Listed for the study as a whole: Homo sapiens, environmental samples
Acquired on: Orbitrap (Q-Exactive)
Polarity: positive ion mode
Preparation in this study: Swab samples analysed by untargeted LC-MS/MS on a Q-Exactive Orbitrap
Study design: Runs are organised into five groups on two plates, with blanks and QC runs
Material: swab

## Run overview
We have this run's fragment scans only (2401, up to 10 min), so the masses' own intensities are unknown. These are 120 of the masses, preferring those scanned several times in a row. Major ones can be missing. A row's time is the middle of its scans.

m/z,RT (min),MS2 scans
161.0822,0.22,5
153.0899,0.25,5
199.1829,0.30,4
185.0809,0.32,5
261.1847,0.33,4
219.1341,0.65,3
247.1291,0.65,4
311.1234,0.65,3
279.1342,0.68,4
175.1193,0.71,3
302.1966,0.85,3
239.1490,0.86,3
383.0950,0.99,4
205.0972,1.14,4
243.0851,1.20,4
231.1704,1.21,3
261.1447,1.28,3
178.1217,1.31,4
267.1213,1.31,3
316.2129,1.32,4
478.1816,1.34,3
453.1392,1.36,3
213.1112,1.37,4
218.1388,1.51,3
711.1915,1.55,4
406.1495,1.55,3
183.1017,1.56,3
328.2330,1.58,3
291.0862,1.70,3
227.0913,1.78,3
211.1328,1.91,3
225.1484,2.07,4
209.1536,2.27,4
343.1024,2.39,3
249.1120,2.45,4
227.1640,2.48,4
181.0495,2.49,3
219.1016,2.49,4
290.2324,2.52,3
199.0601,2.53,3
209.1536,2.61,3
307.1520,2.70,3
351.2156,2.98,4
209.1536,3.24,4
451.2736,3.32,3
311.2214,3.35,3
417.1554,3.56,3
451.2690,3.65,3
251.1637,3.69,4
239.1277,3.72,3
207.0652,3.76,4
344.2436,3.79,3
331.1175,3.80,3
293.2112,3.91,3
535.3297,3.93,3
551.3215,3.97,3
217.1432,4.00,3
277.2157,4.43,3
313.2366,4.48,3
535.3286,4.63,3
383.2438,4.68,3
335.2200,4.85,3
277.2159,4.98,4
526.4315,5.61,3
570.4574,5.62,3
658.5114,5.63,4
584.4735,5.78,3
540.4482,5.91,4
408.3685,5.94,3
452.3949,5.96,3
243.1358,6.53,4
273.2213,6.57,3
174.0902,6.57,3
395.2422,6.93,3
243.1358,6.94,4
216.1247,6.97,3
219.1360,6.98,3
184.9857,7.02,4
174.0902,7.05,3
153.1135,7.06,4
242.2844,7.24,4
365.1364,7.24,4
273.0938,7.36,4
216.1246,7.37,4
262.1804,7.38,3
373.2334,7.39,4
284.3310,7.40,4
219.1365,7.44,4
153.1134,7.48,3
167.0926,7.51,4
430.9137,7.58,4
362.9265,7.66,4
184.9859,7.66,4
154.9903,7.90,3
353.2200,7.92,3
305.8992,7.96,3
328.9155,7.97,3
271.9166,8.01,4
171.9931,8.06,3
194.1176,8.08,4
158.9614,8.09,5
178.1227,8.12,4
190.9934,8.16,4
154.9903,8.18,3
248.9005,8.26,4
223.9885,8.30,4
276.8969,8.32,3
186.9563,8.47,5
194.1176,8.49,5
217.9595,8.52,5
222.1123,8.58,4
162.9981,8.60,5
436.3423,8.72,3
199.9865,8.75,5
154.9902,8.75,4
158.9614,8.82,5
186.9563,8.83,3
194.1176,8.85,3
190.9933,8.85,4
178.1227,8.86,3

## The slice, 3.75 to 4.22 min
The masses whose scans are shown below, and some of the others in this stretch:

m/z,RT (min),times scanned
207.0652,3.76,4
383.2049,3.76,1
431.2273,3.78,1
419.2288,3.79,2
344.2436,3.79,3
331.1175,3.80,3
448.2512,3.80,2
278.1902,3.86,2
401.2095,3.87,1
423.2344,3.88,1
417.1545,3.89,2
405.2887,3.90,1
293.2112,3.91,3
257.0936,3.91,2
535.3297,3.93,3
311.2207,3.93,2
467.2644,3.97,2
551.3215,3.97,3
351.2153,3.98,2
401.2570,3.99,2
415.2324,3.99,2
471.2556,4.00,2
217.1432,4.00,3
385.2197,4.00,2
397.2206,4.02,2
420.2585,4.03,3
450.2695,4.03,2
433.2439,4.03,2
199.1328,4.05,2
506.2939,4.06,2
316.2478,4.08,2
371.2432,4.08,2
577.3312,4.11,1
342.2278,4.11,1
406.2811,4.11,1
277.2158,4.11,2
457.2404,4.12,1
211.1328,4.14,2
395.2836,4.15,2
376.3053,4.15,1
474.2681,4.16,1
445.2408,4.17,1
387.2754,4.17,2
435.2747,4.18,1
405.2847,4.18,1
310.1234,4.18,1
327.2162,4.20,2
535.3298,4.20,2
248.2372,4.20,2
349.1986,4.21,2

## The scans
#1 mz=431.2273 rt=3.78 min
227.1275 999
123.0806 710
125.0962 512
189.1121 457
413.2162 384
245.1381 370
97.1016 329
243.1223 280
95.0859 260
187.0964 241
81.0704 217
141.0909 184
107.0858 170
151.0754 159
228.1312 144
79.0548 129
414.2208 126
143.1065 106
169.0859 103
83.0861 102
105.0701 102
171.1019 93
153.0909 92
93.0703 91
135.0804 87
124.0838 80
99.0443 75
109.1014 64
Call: Composition C21H35O9+; not identified further. Confidence 0.96.
Peaks:
- 79.0548 C6H7+
- 81.0704 C6H9+
- 83.0861 C6H11+
- 93.0703 C7H9+
- 95.0859 C7H11+
- 97.1016 C7H13+
- 99.0443 C5H7O2+
- 105.0701 C8H9+
- 107.0858 C8H11+
- 109.1014 C8H13+
- 135.0804 C9H11O+
- 141.0909 C8H13O2+
- 143.1065 C8H15O2+
- 151.0754 C9H11O2+
- 153.0909 C9H13O2+
- 169.0859 C9H13O3+
- 171.1019 C9H15O3+
- 187.0964 C9H15O4+
- 189.1121 C9H17O4+
- 227.1275 C12H19O4+
- 243.1223 C12H19O5+ (loss of C9H16O4)
- 245.1381 C12H21O5+ (loss of C9H14O4)
- 413.2162 C21H33O8+ (loss of H2O)

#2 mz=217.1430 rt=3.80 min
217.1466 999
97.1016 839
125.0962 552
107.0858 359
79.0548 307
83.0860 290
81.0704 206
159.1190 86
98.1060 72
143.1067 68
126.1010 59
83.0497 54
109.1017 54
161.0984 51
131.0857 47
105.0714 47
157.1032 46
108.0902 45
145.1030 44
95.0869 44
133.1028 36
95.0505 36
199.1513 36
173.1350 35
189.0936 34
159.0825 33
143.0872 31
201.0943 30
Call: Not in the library, but it fragments like Azelaic acid (O=C(O)CCCCCCCC(=O)O) offset by +28.0313 = +C2H4. That gives C11H20O4 ([M+H]+). The scaffold is a hypothesis.
Peaks:
- 79.0548 C6H7+
- 81.0704 C6H9+ (loss of C5H12O4)
- 83.0497 C5H7O+ (loss of C6H14O3)
- 83.0860 C6H11+ (loss of C5H10O4)
- 97.1016 C7H13+ (loss of C4H8O4)
- 107.0858 C8H11+
- 109.1017 C8H13+ (loss of C3H8O4)
- 143.1067 C8H15O2+ (loss of C3H6O2)

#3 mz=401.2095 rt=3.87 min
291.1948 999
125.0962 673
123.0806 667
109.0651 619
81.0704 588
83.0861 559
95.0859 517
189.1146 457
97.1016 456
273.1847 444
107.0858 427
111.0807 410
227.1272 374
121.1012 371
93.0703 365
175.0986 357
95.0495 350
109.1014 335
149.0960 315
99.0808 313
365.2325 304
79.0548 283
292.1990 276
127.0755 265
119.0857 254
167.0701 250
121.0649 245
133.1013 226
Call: Precursor loses HCl to 365.2325. Small ions: 133.1013 C10H13+, 127.0755 C7H11O2+, 121.1012 C9H13+, 121.0649 C8H9O+, 119.0857 C9H11+, 111.0807 C7H11O+, 109.1014 C8H13+, 109.0651 C7H9O+, 107.0858 C8H11+, 99.0808 C6H11O+, 97.1016 C7H13+, 95.0859 C7H11+, 95.0495 C6H7O+, 93.0703 C7H9+, 83.0861 C6H11+, 81.0704 C6H9+, 79.0548 C6H7+. Candidate ion formulas, none certain: C19H33N2O5S+, score 0.18.

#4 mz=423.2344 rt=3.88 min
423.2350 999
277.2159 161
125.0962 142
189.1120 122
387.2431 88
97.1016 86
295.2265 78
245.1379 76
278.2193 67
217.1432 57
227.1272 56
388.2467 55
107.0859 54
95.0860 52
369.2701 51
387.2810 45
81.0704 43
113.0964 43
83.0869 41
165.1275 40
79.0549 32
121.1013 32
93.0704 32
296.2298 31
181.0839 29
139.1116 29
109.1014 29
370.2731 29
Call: Small ions: 165.1275 C11H17O+, 121.1013 C9H13+, 113.0964 C7H13O+, 109.1014 C8H13+, 107.0859 C8H11+, 97.1016 C7H13+, 95.0860 C7H11+, 93.0704 C7H9+, 81.0704 C6H9+, 79.0549 C6H7+. Candidate ion formulas, none certain: C21H36NaO7+, score 0.11.

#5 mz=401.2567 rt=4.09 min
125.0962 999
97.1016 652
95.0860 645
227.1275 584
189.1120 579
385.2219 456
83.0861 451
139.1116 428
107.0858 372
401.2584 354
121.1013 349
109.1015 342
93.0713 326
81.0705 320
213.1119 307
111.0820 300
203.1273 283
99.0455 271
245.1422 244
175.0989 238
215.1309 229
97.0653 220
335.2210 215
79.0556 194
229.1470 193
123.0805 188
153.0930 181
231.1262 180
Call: Small ions: 121.1013 C9H13+, 109.1015 C8H13+, 107.0858 C8H11+, 97.1016 C7H13+, 97.0653 C6H9O+, 95.0860 C7H11+, 83.0861 C6H11+, 81.0705 C6H9+.

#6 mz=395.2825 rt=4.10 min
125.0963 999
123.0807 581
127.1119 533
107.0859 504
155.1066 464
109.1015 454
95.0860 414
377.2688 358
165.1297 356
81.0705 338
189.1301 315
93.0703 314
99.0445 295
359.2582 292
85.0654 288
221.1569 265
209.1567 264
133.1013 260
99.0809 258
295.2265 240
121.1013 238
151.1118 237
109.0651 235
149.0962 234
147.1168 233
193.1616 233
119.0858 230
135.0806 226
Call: Small ions: 151.1118 C10H15O+, 149.0962 C10H13O+, 147.1168 C11H15+, 135.0806 C9H11O+, 133.1013 C10H13+, 127.1119 C8H15O+, 121.1013 C9H13+, 119.0858 C9H11+, 109.1015 C8H13+, 109.0651 C7H9O+, 107.0859 C8H11+, 99.0809 C6H11O+, 99.0445 C5H7O2+, 95.0860 C7H11+, 93.0703 C7H9+, 85.0654 C5H9O+, 81.0705 C6H9+. Candidate ion formulas, none certain: C20H43O5S+, score 0.18; C22H40N2O2P+, score 0.11.

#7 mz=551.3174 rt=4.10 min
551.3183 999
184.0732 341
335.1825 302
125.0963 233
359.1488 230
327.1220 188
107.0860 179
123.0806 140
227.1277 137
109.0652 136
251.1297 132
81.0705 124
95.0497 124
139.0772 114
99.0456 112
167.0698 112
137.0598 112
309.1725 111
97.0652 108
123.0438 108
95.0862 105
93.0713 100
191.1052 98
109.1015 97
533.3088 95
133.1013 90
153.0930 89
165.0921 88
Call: Precursor loses H2O to 533.3088. Small ions: 133.1013 C10H13+, 109.1015 C8H13+, 109.0652 C7H9O+, 107.0860 C8H11+, 97.0652 C6H9O+, 95.0862 C7H11+, 95.0497 C6H7O+, 81.0705 C6H9+.

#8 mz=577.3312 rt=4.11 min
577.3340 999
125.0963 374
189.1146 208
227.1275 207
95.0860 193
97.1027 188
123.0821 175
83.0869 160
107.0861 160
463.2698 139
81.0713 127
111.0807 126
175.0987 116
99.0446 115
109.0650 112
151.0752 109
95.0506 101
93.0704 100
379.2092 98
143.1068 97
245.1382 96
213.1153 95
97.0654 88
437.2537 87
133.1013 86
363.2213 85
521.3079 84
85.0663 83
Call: Small ions: 143.1068 C8H15O2+, 133.1013 C10H13+, 111.0807 C7H11O+, 109.0650 C7H9O+, 107.0861 C8H11+, 99.0446 C5H7O2+, 97.0654 C6H9O+, 95.0860 C7H11+, 93.0704 C7H9+.

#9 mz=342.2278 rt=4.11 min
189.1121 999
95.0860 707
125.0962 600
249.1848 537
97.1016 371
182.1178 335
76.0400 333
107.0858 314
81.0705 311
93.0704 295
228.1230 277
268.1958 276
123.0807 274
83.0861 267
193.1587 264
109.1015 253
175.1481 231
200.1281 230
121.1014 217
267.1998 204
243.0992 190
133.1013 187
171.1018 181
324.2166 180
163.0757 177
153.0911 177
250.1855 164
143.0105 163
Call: Tentatively the lipid FA 16:2;O2 amide of glycine (C18H31NO5, [M+H]+). Confidence 0.54.
Peaks:
- 76.0400 C2H6NO2+
- 81.0705 C6H9+
- 83.0861 C6H11+
- 93.0704 C7H9+
- 95.0860 C7H11+
- 97.1016 C7H13+
- 107.0858 C8H11+
- 109.1015 C8H13+
- 121.1014 C9H13+
- 133.1013 C10H13+
- 153.0911 C9H13O2+ (loss of C9H19NO3)
- 163.0757 C10H11O2+
- 171.1018 C9H15O3+ (loss of C9H17NO2)
- 175.1481 C13H19+ (loss of C5H13NO5)
- 182.1178 C10H16NO2+ (loss of C8H16O3)
- 189.1121 C9H17O4+ (loss of C9H15NO)
- 193.1587 C13H21O+ (loss of C5H11NO4)
- 200.1281 C10H18NO3+ (loss of C8H14O2)
- 228.1230 C11H18NO4+ (loss of C7H14O)
- 249.1848 C16H25O2+ (loss of C2H7NO3)
- 324.2166 C18H30NO4+ (loss of H2O)

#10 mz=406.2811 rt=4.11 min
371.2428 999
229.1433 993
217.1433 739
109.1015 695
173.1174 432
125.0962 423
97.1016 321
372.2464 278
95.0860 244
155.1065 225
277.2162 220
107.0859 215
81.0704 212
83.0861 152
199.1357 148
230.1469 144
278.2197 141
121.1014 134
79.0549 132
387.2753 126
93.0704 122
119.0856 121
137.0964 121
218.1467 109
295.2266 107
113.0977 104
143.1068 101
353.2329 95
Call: Small ions: 173.1174 C9H17O3+, 143.1068 C8H15O2+, 137.0964 C9H13O+, 121.1014 C9H13+, 119.0856 C9H11+, 109.1015 C8H13+, 107.0859 C8H11+, 97.1016 C7H13+, 95.0860 C7H11+, 93.0704 C7H9+, 83.0861 C6H11+, 81.0704 C6H9+, 79.0549 C6H7+. Candidate ion formulas, none certain: C20H40NO7+, score 0.26.

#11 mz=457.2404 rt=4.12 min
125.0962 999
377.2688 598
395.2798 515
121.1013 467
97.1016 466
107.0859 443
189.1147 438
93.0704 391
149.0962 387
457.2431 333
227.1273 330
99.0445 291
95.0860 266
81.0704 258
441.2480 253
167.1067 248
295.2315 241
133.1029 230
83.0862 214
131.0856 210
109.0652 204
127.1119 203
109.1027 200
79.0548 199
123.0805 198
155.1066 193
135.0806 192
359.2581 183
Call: Small ions: 149.0962 C10H13O+, 135.0806 C9H11O+, 131.0856 C10H11+, 127.1119 C8H15O+, 121.1013 C9H13+, 109.0652 C7H9O+, 107.0859 C8H11+, 99.0445 C5H7O2+, 97.1016 C7H13+, 95.0860 C7H11+, 93.0704 C7H9+, 83.0862 C6H11+, 81.0704 C6H9+, 79.0548 C6H7+.

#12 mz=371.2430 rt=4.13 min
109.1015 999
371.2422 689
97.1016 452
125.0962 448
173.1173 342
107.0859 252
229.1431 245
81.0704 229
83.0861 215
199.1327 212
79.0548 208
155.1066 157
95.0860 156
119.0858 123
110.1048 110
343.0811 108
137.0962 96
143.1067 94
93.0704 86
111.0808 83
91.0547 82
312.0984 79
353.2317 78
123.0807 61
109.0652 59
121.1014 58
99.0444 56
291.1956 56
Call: Tentative composition C20H35O6+. This scan alone may not settle the call. Confidence 0.76.
Peaks:
- 79.0548 C6H7+
- 81.0704 C6H9+
- 83.0861 C6H11+
- 91.0547 C7H7+
- 93.0704 C7H9+
- 95.0860 C7H11+
- 97.1016 C7H13+
- 99.0444 C5H7O2+
- 107.0859 C8H11+
- 109.0652 C7H9O+
- 109.1015 C8H13+
- 111.0808 C7H11O+
- 119.0858 C9H11+
- 121.1014 C9H13+
- 137.0962 C9H13O+
- 143.1067 C8H15O2+
- 155.1066 C9H15O2+
- 173.1173 C9H17O3+ (loss of C11H18O3)
- 199.1327 C11H19O3+ (loss of C9H16O3)
- 229.1431 C12H21O4+ (loss of C8H14O2)
- 291.1956 C18H27O3+
- 353.2317 C20H33O5+ (loss of H2O)
- 371.2422 C20H35O6+ precursor

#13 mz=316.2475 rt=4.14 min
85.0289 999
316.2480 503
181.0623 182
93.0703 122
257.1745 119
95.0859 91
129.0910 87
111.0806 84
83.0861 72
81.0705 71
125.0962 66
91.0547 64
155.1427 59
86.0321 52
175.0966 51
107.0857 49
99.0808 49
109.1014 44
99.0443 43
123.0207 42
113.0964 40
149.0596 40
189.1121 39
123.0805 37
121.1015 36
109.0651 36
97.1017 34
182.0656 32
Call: Lipid: CAR 10:0 (C17H33NO4, [M+H]+).
Peaks:
- 81.0705 C6H9+
- 83.0861 C6H11+
- 85.0289 C4H5O2+
- 91.0547 C7H7+
- 93.0703 C7H9+
- 95.0859 C7H11+
- 99.0443 C5H7O2+
- 99.0808 C6H11O+
- 107.0857 C8H11+
- 109.1014 C8H13+
- 111.0806 C7H11O+
- 129.0910 C7H13O2+ (loss of C10H21NO2)
- 155.1427 C10H19O+ (loss of C7H15NO3)
- 175.0966 C8H15O4+ (loss of C9H19N)
- 257.1745 C14H25O4+ (loss of C3H9N)
- 316.2480 C17H34NO4+ precursor

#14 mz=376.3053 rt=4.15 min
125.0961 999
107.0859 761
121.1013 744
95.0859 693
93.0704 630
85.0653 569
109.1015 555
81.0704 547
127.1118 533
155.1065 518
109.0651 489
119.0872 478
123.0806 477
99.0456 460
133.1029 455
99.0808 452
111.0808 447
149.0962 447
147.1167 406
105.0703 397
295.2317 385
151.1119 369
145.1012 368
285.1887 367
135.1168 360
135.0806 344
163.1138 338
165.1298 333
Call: Candidate ion formulas, none certain: C20H42NO5+, score 0.71. The first would be C20H38O5 as [M+NH4]+. Under C20H42NO5+: fragment formulas: 155.1065 C9H15O2+, 151.1119 C10H15O+, 149.0962 C10H13O+, 147.1167 C11H15+, 145.1012 C11H13+, 135.1168 C10H15+, 135.0806 C9H11O+, 127.1118 C8H15O+, 121.1013 C9H13+, 111.0808 C7H11O+, 109.1015 C8H13+, 109.0651 C7H9O+, 107.0859 C8H11+, 105.0703 C8H9+, 99.0808 C6H11O+, 95.0859 C7H11+, 93.0704 C7H9+, 85.0653 C5H9O+, 81.0704 C6H9+.

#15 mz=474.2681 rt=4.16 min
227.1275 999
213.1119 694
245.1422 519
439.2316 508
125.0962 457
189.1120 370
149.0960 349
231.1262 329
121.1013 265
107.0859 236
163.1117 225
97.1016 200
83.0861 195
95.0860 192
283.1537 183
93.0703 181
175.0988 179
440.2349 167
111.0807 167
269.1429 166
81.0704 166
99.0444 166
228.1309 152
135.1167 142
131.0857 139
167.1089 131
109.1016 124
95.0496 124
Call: Precursor loses H2O + NH3 to 439.2316. Small ions: 135.1167 C10H15+, 131.0857 C10H11+, 121.1013 C9H13+, 111.0807 C7H11O+, 109.1016 C8H13+, 107.0859 C8H11+, 99.0444 C5H7O2+, 97.1016 C7H13+, 95.0860 C7H11+, 95.0496 C6H7O+, 93.0703 C7H9+, 83.0861 C6H11+, 81.0704 C6H9+. Candidate ion formulas, none certain: C23H40NO9+, score 0.26.

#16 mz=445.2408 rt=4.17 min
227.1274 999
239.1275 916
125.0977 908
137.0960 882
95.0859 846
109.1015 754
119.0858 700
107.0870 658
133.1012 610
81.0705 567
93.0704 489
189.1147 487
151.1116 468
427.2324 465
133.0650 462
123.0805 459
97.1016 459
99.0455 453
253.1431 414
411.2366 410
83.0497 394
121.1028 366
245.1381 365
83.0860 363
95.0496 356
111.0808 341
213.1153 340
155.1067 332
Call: Composition C22H37O9+; not identified further. Confidence 0.90.
Peaks:
- 81.0705 C6H9+
- 83.0497 C5H7O+
- 83.0860 C6H11+
- 93.0704 C7H9+
- 95.0496 C6H7O+
- 95.0859 C7H11+
- 97.1016 C7H13+
- 109.1015 C8H13+
- 111.0808 C7H11O+
- 119.0858 C9H11+
- 133.0650 C9H9O+
- 133.1012 C10H13+
- 137.0960 C9H13O+
- 151.1116 C10H15O+
- 155.1067 C9H15O2+
- 227.1274 C12H19O4+
- 239.1275 C13H19O4+
- 245.1381 C12H21O5+
- 253.1431 C14H21O4+ (loss of C8H16O5)
- 427.2324 C22H35O8+ (loss of H2O)

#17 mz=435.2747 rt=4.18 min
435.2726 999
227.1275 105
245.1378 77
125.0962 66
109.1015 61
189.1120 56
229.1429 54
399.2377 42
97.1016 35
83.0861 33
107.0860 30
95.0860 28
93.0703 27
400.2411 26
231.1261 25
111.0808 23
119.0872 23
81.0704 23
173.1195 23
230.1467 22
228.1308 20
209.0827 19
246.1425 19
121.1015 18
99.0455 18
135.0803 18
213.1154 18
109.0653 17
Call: Small ions: 121.1015 C9H13+, 111.0808 C7H11O+, 109.1015 C8H13+, 109.0653 C7H9O+, 107.0860 C8H11+, 97.1016 C7H13+, 95.0860 C7H11+, 93.0703 C7H9+, 83.0861 C6H11+, 81.0704 C6H9+.

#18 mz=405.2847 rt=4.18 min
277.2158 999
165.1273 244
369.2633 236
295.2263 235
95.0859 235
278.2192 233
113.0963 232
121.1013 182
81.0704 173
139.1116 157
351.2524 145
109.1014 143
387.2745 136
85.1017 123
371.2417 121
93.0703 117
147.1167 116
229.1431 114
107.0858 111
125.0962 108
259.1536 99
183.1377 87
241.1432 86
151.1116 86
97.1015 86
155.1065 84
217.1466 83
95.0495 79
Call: Tentatively the lipid MG 18:1;O3 (C21H40O7, [M+H]+). Confidence 0.53.
Peaks:
- 81.0704 C6H9+
- 85.1017 C6H13+
- 93.0703 C7H9+
- 95.0495 C6H7O+
- 95.0859 C7H11+
- 97.1015 C7H13+
- 107.0858 C8H11+
- 109.1014 C8H13+
- 113.0963 C7H13O+
- 121.1013 C9H13+
- 139.1116 C9H15O+
- 147.1167 C11H15+
- 151.1116 C10H15O+
- 155.1065 C9H15O2+
- 165.1273 C11H17O+
- 183.1377 C11H19O2+
- 229.1431 C12H21O4+ (loss of C9H20O3)
- 259.1536 C13H23O5+ (loss of C8H18O2)
- 277.2158 C18H29O2+
- 295.2263 C18H31O3+
- 351.2524 C21H35O4+ (loss of 3 H2O)
- 369.2633 C21H37O5+ (loss of 2 H2O)
- 371.2417 C20H35O6+
- 387.2745 C21H39O6+ (loss of H2O)

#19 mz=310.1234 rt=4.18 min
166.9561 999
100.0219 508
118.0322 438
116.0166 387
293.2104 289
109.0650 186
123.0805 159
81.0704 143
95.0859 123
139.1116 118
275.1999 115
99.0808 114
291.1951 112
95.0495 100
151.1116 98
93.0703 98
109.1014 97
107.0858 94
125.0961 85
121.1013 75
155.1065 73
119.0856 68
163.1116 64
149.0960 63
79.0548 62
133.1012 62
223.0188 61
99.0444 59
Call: Small ions: 133.1012 C10H13+, 121.1013 C9H13+, 119.0856 C9H11+, 109.1014 C8H13+, 109.0650 C7H9O+, 107.0858 C8H11+, 99.0808 C6H11O+, 99.0444 C5H7O2+, 95.0859 C7H11+, 95.0495 C6H7O+, 93.0703 C7H9+, 81.0704 C6H9+, 79.0548 C6H7+.

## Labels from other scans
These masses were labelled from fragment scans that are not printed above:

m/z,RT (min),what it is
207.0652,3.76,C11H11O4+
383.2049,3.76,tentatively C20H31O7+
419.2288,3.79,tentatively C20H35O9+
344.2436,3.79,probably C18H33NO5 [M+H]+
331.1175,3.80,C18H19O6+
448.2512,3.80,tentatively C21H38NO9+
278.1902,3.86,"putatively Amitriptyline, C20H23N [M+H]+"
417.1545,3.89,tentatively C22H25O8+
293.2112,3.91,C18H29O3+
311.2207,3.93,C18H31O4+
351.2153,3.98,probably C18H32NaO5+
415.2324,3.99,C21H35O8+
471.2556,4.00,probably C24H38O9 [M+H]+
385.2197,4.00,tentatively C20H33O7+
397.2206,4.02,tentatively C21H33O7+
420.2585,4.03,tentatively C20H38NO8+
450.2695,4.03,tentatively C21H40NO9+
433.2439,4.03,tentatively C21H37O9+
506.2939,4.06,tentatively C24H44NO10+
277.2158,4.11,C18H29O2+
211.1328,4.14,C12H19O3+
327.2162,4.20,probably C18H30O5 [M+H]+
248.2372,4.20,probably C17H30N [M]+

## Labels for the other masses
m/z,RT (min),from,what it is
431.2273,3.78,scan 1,C21H35O9+
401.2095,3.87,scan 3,not assigned
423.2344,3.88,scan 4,not assigned
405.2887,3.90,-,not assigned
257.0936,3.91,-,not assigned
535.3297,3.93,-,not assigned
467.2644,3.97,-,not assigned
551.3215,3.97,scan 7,not assigned
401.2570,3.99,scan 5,not assigned
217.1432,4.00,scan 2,probably C11H20O4 [M+H]+
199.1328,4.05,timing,probably [M+H-H2O]+ of the molecule that gives 217.1432 (C11H20O4)
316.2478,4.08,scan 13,"CAR 10:0, C17H33NO4 [M+H]+"
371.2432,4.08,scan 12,tentatively C20H35O6+
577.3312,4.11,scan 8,not assigned
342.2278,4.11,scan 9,"tentatively FA 16:2;O2 amide of glycine, C18H31NO5 [M+H]+"
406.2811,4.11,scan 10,not assigned
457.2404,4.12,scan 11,not assigned
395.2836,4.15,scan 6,not assigned
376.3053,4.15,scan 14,not assigned
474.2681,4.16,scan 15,not assigned
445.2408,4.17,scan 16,C22H37O9+
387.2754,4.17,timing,probably [M+H-H2O]+ of the molecule that gives 405.2847 (tentatively MG 18:1;O3)
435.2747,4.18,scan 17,not assigned
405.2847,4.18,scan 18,"tentatively MG 18:1;O3, C21H40O7 [M+H]+"
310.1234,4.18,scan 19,not assigned
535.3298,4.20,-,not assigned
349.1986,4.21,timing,probably [M+Na]+ of the molecule that gives 327.2162 (C18H30O5)

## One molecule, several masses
- At 4.00 min, 2 masses probably come from one molecule, C11H20O4: 217.1432 [M+H]+ and 199.1328 [M+H-H2O]+.
- At 4.18 min, 2 masses probably come from one molecule, tentatively MG 18:1;O3 (C21H40O7): 405.2847 [M+H]+ and 387.2754 [M+H-H2O]+.
- At 4.20 min, 2 masses probably come from one molecule, C18H30O5: 327.2162 [M+H]+ and 349.1986 [M+Na]+.